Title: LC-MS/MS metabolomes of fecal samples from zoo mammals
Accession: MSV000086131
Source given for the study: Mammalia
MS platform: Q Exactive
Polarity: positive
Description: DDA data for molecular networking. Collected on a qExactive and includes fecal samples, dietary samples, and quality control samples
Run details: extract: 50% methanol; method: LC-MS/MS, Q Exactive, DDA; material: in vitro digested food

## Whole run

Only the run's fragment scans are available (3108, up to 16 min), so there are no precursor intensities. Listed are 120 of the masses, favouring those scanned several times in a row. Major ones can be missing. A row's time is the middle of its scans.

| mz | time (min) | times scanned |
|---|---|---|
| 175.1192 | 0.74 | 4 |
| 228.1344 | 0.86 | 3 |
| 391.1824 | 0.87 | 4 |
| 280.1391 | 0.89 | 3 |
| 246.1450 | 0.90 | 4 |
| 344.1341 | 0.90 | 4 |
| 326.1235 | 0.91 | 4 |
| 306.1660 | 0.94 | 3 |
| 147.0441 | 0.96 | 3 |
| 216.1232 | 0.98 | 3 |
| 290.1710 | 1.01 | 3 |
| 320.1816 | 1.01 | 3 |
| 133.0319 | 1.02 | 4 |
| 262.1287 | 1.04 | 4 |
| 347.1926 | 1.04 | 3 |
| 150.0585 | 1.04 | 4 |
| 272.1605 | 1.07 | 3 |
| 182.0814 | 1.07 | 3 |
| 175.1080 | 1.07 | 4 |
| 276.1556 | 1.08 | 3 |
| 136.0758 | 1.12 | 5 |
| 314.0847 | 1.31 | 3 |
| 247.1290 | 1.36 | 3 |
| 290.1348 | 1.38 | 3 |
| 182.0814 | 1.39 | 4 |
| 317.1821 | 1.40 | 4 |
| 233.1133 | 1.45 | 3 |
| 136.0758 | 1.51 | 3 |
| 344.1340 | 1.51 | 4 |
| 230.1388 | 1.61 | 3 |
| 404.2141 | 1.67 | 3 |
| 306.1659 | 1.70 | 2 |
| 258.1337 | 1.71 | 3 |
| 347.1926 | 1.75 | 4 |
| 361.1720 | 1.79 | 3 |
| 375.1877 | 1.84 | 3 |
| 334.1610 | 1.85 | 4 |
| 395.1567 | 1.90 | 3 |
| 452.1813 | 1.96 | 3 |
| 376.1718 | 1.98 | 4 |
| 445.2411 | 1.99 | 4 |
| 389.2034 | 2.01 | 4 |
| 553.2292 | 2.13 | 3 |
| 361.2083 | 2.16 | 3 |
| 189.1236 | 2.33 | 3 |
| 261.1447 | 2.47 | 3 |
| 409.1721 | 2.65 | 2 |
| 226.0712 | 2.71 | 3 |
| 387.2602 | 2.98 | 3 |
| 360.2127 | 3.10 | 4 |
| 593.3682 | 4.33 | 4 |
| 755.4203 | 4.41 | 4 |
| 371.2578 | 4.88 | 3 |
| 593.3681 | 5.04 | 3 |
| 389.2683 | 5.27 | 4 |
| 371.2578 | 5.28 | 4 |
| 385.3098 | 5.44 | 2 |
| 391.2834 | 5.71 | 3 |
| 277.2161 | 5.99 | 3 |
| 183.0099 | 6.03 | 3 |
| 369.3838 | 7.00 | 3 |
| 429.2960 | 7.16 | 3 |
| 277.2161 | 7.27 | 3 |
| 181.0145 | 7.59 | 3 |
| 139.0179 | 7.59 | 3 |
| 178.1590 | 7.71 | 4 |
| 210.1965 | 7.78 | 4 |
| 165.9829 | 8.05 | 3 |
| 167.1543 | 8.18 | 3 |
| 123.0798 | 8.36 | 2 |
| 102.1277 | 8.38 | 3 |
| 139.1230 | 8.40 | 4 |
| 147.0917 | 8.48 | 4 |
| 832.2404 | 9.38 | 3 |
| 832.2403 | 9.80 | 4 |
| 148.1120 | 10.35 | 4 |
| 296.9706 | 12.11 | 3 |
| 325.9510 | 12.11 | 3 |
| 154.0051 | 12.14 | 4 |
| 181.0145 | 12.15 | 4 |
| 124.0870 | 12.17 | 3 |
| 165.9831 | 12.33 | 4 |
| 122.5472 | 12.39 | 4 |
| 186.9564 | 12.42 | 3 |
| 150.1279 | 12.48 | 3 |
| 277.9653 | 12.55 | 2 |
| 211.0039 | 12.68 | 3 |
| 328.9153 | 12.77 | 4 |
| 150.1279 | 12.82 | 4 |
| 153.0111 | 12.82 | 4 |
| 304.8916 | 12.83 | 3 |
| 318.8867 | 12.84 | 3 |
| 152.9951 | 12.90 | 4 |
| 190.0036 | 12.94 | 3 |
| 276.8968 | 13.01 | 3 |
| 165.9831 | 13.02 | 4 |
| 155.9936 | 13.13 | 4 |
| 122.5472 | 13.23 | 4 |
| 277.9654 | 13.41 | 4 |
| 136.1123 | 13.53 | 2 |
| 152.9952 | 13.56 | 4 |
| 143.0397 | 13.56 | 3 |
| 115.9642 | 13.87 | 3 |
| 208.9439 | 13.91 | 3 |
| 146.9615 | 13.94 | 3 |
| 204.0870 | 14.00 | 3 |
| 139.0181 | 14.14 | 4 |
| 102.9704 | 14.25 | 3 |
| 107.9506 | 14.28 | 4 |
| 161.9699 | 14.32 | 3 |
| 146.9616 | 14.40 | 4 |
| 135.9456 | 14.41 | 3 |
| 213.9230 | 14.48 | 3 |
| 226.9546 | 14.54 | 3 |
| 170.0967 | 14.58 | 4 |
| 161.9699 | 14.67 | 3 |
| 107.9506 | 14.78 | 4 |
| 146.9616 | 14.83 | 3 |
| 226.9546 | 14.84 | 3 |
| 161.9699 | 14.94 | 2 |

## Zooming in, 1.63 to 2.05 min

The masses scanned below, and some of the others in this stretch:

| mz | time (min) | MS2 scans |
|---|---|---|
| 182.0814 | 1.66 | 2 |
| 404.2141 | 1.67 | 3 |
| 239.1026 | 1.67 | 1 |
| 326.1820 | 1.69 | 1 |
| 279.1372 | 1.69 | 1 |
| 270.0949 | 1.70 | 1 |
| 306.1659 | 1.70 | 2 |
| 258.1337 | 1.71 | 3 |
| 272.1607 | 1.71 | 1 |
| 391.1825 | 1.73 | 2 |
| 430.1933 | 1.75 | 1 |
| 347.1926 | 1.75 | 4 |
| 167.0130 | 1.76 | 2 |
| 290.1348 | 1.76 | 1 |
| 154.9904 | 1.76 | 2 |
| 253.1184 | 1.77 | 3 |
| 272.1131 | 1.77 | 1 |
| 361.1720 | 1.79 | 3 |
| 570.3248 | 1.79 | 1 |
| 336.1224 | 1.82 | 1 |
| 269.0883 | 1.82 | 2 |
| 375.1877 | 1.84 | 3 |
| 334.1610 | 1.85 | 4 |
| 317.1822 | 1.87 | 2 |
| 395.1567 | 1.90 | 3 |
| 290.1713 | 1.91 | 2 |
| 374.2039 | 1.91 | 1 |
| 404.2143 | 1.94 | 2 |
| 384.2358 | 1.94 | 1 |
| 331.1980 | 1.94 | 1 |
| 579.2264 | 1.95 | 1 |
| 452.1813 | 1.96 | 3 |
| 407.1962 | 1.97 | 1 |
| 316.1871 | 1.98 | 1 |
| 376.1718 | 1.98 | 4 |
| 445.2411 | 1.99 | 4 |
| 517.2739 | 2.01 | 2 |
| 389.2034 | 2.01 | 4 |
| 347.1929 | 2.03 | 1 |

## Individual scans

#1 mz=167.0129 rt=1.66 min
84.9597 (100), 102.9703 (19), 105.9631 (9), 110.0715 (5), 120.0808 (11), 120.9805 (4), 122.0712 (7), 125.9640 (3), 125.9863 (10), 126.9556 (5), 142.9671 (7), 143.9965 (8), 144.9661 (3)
Probably not a sample metabolite as such: calcium adduct ion, CaC5H7N2O2+.

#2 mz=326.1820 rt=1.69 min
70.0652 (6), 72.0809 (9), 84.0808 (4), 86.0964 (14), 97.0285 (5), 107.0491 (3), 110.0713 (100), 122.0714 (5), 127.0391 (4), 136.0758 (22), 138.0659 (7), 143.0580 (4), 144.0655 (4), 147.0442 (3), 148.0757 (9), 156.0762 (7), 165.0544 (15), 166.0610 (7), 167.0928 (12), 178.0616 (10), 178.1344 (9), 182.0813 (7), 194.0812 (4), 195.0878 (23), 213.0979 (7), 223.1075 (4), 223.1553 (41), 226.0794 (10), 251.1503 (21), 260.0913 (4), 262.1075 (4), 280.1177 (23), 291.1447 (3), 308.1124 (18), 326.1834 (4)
Losses from the precursor: C2H5NO2 to 251.1503. [M+H]+ of C14H23N5O4; a weak lead is CC(C)CC(NC(=O)C(N)Cc1cnc[nH]1)C(=O)NCC(=O)O or something close to it.
Candidates for C14H23N5O4 [M+H]+, with the chance of each: CC(C)CC(NC(=O)C(N)Cc1cnc[nH]1)C(=O)NCC(=O)O: 0.16 | CCC(C)C(NC(=O)C(N)Cc1cnc[nH]1)C(=O)NCC(=O)O: 0.05 | none of these: 0.79

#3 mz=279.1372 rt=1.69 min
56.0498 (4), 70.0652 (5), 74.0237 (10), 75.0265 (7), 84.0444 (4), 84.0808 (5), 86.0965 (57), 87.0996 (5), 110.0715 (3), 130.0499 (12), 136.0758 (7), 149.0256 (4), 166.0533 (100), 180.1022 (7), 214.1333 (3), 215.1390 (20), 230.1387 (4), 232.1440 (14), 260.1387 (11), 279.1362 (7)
Likely formula C11H22N2O4S ([M+H]+, ion C11H23N2O4S+).
Candidates for C11H22N2O4S [M+H]+, with the chance of each: Ile-Met(O), CCC(C)C(N)C(=O)NC(CC[S+](C)[O-])C(=O)O: 0.16 | CC(C)CC(N)C(=O)NC(CCS(C)=O)C(=O)O: 0.09 | none of these: 0.75

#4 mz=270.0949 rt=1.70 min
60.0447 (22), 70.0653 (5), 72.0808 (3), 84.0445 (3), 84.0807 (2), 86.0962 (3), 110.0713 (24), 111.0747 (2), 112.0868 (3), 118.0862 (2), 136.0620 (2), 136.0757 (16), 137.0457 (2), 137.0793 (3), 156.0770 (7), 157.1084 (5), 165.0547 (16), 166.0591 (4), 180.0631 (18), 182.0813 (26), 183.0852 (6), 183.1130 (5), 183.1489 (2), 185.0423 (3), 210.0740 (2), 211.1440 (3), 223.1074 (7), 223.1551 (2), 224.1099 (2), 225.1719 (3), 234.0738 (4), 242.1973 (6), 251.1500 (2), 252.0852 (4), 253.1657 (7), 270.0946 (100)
Losses from the precursor: H2O to 252.0852, 2 H2O to 234.0738. Likely formula C10H17NO6 ([M+Na]+, ion C10H17NNaO6+).

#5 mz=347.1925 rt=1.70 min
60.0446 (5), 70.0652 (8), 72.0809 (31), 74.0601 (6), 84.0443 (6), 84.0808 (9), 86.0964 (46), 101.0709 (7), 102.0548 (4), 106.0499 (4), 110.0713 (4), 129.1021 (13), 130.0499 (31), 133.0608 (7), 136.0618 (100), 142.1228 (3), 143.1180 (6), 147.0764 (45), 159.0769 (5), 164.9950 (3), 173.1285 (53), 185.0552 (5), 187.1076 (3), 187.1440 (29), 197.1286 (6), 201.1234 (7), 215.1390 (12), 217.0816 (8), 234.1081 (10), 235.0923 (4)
The ion is C14H27N4O6+.

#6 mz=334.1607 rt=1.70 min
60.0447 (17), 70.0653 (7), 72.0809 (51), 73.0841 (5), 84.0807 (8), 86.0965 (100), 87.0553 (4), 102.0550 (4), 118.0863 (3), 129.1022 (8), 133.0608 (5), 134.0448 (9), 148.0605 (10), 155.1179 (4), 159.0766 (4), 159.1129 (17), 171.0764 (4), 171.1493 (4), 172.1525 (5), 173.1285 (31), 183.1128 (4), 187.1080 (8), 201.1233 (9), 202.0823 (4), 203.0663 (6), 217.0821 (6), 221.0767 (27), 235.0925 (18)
Likely formula C13H23N3O7 ([M+H]+, ion C13H24N3O7+). Likely class: Polypeptides.
Candidates for C13H23N3O7 [M+H]+, with the chance of each: Ile-Ser-Asp, CCC(C)C(N)C(=O)NC(CO)C(=O)NC(CC(=O)O)C(=O)O: 0.04 | Ile-Asp-Ser, CCC(C)C(N)C(=O)NC(CC(=O)O)C(=O)NC(CO)C(=O)O: 0.03 | Leu-Ser-Asp, CC(C)CC(N)C(=O)NC(CO)C(=O)NC(CC(=O)O)C(=O)O: 0.03 | none of these: 0.90

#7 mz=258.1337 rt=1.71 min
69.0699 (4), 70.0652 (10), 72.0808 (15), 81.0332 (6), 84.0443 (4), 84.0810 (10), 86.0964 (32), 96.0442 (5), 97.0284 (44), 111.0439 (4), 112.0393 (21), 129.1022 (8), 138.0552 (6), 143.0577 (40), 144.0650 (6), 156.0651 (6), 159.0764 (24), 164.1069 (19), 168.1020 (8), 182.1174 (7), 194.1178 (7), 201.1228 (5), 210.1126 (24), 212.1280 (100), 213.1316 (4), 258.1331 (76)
The ion is C12H20NO5+.

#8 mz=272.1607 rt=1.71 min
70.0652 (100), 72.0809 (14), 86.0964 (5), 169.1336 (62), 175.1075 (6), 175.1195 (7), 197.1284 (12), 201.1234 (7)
Losses from the precursor: C2H5NO2 to 197.1284. Peaks explained: 169.1336 C9H17N2O+, 70.0652 C4H8N+. [M+H]+ of C12H21N3O4; probably Pro-Val-Gly, CC(C)C(NC(=O)C1CCCN1)C(=O)NCC(=O)O or a near isomer.

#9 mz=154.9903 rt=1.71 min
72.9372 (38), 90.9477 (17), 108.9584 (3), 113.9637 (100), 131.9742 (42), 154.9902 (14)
Reads as inorganic or metal-containing ion.

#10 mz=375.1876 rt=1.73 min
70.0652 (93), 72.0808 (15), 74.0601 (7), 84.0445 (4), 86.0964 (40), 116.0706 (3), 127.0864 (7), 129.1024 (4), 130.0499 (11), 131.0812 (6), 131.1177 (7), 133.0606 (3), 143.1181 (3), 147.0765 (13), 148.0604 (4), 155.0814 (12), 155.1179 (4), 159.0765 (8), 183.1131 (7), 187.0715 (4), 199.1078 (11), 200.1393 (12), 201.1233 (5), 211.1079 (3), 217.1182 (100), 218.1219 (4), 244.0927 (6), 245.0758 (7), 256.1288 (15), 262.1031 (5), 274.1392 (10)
Peaks explained: 217.1182 C9H17N2O4+, 70.0652 C4H8N+. [M+H]+ of C15H26N4O7; a weak lead is Leu-Asp-Gln, CC(C)CC(N)C(=O)NC(CC(=O)O)C(=O)NC(CCC(N)=O)C(=O)O or something close to it.

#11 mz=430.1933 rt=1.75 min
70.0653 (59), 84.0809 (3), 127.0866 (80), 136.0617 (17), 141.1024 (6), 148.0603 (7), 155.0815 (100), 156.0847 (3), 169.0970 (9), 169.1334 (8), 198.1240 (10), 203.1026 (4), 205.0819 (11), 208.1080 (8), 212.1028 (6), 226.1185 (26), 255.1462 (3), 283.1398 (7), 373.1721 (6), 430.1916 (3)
Likely formula C17H27N5O8 ([M+H]+, ion C17H28N5O8+). Likely class: Polypeptides.
Candidates for C17H27N5O8 [M+H]+, with the chance of each: CC(NC(=O)C1CCCN1C(=O)CN)C(=O)NCC(=O)NC(CCC(=O)O)C(=O)O (in silico): 0.22 | none of these: 0.78

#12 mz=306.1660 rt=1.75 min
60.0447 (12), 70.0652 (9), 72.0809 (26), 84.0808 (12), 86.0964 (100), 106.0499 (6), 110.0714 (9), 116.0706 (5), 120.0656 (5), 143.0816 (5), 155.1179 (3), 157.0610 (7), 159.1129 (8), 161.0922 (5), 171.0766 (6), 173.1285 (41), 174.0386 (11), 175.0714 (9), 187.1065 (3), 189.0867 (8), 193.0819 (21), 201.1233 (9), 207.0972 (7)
Likely formula C12H23N3O6 ([M+H]+, ion C12H24N3O6+).
Candidates for C12H23N3O6 [M+H]+, with the chance of each: Leu-Ser-Ser, CC(C)CC(N)C(=O)NC(CO)C(=O)NC(CO)C(=O)O: 0.39 | Ile-Ser-Ser, CCC(C)C(N)C(=O)NC(CO)C(=O)NC(CO)C(=O)O: 0.08 | none of these: 0.53

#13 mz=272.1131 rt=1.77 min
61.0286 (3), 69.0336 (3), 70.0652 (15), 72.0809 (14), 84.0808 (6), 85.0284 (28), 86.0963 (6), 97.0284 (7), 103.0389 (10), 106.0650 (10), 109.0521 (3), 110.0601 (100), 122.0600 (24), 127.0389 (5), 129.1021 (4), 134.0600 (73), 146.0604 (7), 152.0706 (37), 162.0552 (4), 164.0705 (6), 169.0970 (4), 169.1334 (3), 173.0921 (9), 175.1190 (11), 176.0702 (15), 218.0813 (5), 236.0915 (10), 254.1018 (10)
Likely formula C12H17NO6 ([M+H]+, ion C12H18NO6+).
Candidates for C12H17NO6 [M+H]+, with the chance of each: 2-(4-hydroxyanilino)-6-(hydroxymethyl)oxane-3,4,5-triol, OCC1OC(Nc2ccc(O)cc2)C(O)C(O)C1O: 0.19 | P-aminophenyl-alpha-galactopyranoside, Nc1ccc(OC2OC(CO)C(O)C(O)C2O)cc1: 0.08 | none of these: 0.73

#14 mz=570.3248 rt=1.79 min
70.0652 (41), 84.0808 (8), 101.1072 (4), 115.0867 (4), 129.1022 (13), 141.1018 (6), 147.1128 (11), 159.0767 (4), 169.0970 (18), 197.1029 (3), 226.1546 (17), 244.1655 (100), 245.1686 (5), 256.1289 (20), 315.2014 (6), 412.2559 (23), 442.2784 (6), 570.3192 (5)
Peaks explained: 244.1655 C11H22N3O3+, 70.0652 C4H8N+. Likely formula C25H43N7O8 ([M+H]+, ion C25H44N7O8+).
Candidates for C25H43N7O8 [M+H]+, with the chance of each: CC(NC(=O)C(N)CO)C(=O)N1CCCC1C(=O)NC(C)C(=O)N1CCCC1C(=O)NC(CCCCN)C(=O)O (in silico): 0.17 | none of these: 0.83

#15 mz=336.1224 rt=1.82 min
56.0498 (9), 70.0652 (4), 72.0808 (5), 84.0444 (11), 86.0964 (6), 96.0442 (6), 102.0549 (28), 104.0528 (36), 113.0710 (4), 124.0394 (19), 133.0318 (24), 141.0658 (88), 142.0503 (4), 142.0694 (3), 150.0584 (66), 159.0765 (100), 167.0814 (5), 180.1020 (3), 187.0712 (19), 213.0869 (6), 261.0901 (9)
Assigned ions: 159.0765 C6H11N2O3+, 141.0658 C6H9N2O2+. Likely formula C12H21N3O6S ([M+H]+, ion C12H22N3O6S+). Likely class: Carboxylic acids and derivatives.
Candidates for C12H21N3O6S [M+H]+, with the chance of each: Gly-Glu-Met, CSCCC(NC(=O)C(CCC(=O)O)NC(=O)CN)C(=O)O: 0.48 | none of these: 0.52

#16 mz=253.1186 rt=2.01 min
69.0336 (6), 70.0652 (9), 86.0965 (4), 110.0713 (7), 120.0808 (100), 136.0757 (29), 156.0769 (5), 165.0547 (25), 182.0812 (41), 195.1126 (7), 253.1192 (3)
[M+H]+ of C12H16N2O4; a weak lead is H-Phe-Ser-OH, NC(Cc1ccccc1)C(=O)NC(CO)C(=O)O or something close to it.
Candidates for C12H16N2O4 [M+H]+, with the chance of each: H-Phe-Ser-OH, NC(Cc1ccccc1)C(=O)NC(CO)C(=O)O: 0.40 | CC(N)C(=O)NC(Cc1ccc(O)cc1)C(=O)O: 0.07 | none of these: 0.53

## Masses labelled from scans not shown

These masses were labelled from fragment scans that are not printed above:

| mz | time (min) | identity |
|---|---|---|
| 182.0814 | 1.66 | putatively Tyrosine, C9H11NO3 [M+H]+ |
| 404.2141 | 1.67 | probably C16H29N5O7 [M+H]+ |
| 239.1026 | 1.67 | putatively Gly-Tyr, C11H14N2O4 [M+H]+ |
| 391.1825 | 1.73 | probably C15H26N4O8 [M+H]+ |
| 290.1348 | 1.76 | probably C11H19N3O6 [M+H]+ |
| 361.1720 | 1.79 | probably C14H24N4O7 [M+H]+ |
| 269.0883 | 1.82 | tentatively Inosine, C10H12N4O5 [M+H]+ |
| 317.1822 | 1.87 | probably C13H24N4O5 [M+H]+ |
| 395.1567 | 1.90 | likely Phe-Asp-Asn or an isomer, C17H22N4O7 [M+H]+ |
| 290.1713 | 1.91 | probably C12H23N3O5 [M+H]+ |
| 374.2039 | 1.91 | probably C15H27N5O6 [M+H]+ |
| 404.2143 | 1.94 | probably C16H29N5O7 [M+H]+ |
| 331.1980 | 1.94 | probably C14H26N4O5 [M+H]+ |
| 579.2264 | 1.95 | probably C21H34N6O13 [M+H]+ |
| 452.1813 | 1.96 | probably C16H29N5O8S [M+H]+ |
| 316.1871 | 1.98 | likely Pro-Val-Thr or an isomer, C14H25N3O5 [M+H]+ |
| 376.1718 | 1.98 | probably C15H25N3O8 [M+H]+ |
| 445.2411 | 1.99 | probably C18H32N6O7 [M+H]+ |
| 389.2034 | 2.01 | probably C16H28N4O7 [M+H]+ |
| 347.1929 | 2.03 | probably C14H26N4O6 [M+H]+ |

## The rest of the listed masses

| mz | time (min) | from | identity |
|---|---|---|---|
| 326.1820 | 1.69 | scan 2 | tentatively CC(C)CC(NC(=O)C(N)Cc1cnc[nH]1)C(=O)NCC(=O)O or an isomer, C14H23N5O4 [M+H]+ |
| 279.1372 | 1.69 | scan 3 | probably C11H22N2O4S [M+H]+ |
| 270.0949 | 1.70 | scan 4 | probably C10H17NO6 [M+Na]+ |
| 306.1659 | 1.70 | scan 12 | probably C12H23N3O6 [M+H]+ |
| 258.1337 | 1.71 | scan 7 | C12H20NO5+ |
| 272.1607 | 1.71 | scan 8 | likely Pro-Val-Gly or an isomer, C12H21N3O4 [M+H]+ |
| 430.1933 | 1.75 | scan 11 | probably C17H27N5O8 [M+H]+ |
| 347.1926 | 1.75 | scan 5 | C14H27N4O6+ |
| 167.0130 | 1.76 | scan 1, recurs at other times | probably a calcium adduct ion (perhaps background, or a peak's tail) |
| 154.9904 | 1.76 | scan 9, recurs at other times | probably an inorganic or metal-containing ion (perhaps background, or a peak's tail) |
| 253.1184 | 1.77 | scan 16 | tentatively H-Phe-Ser-OH or an isomer, C12H16N2O4 [M+H]+ |
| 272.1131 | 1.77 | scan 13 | probably C12H17NO6 [M+H]+ |
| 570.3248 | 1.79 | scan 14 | probably C25H43N7O8 [M+H]+ |
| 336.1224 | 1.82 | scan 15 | probably C12H21N3O6S [M+H]+ |
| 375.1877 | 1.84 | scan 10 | tentatively Leu-Asp-Gln or an isomer, C15H26N4O7 [M+H]+ |
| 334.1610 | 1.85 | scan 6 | probably C13H23N3O7 [M+H]+ |
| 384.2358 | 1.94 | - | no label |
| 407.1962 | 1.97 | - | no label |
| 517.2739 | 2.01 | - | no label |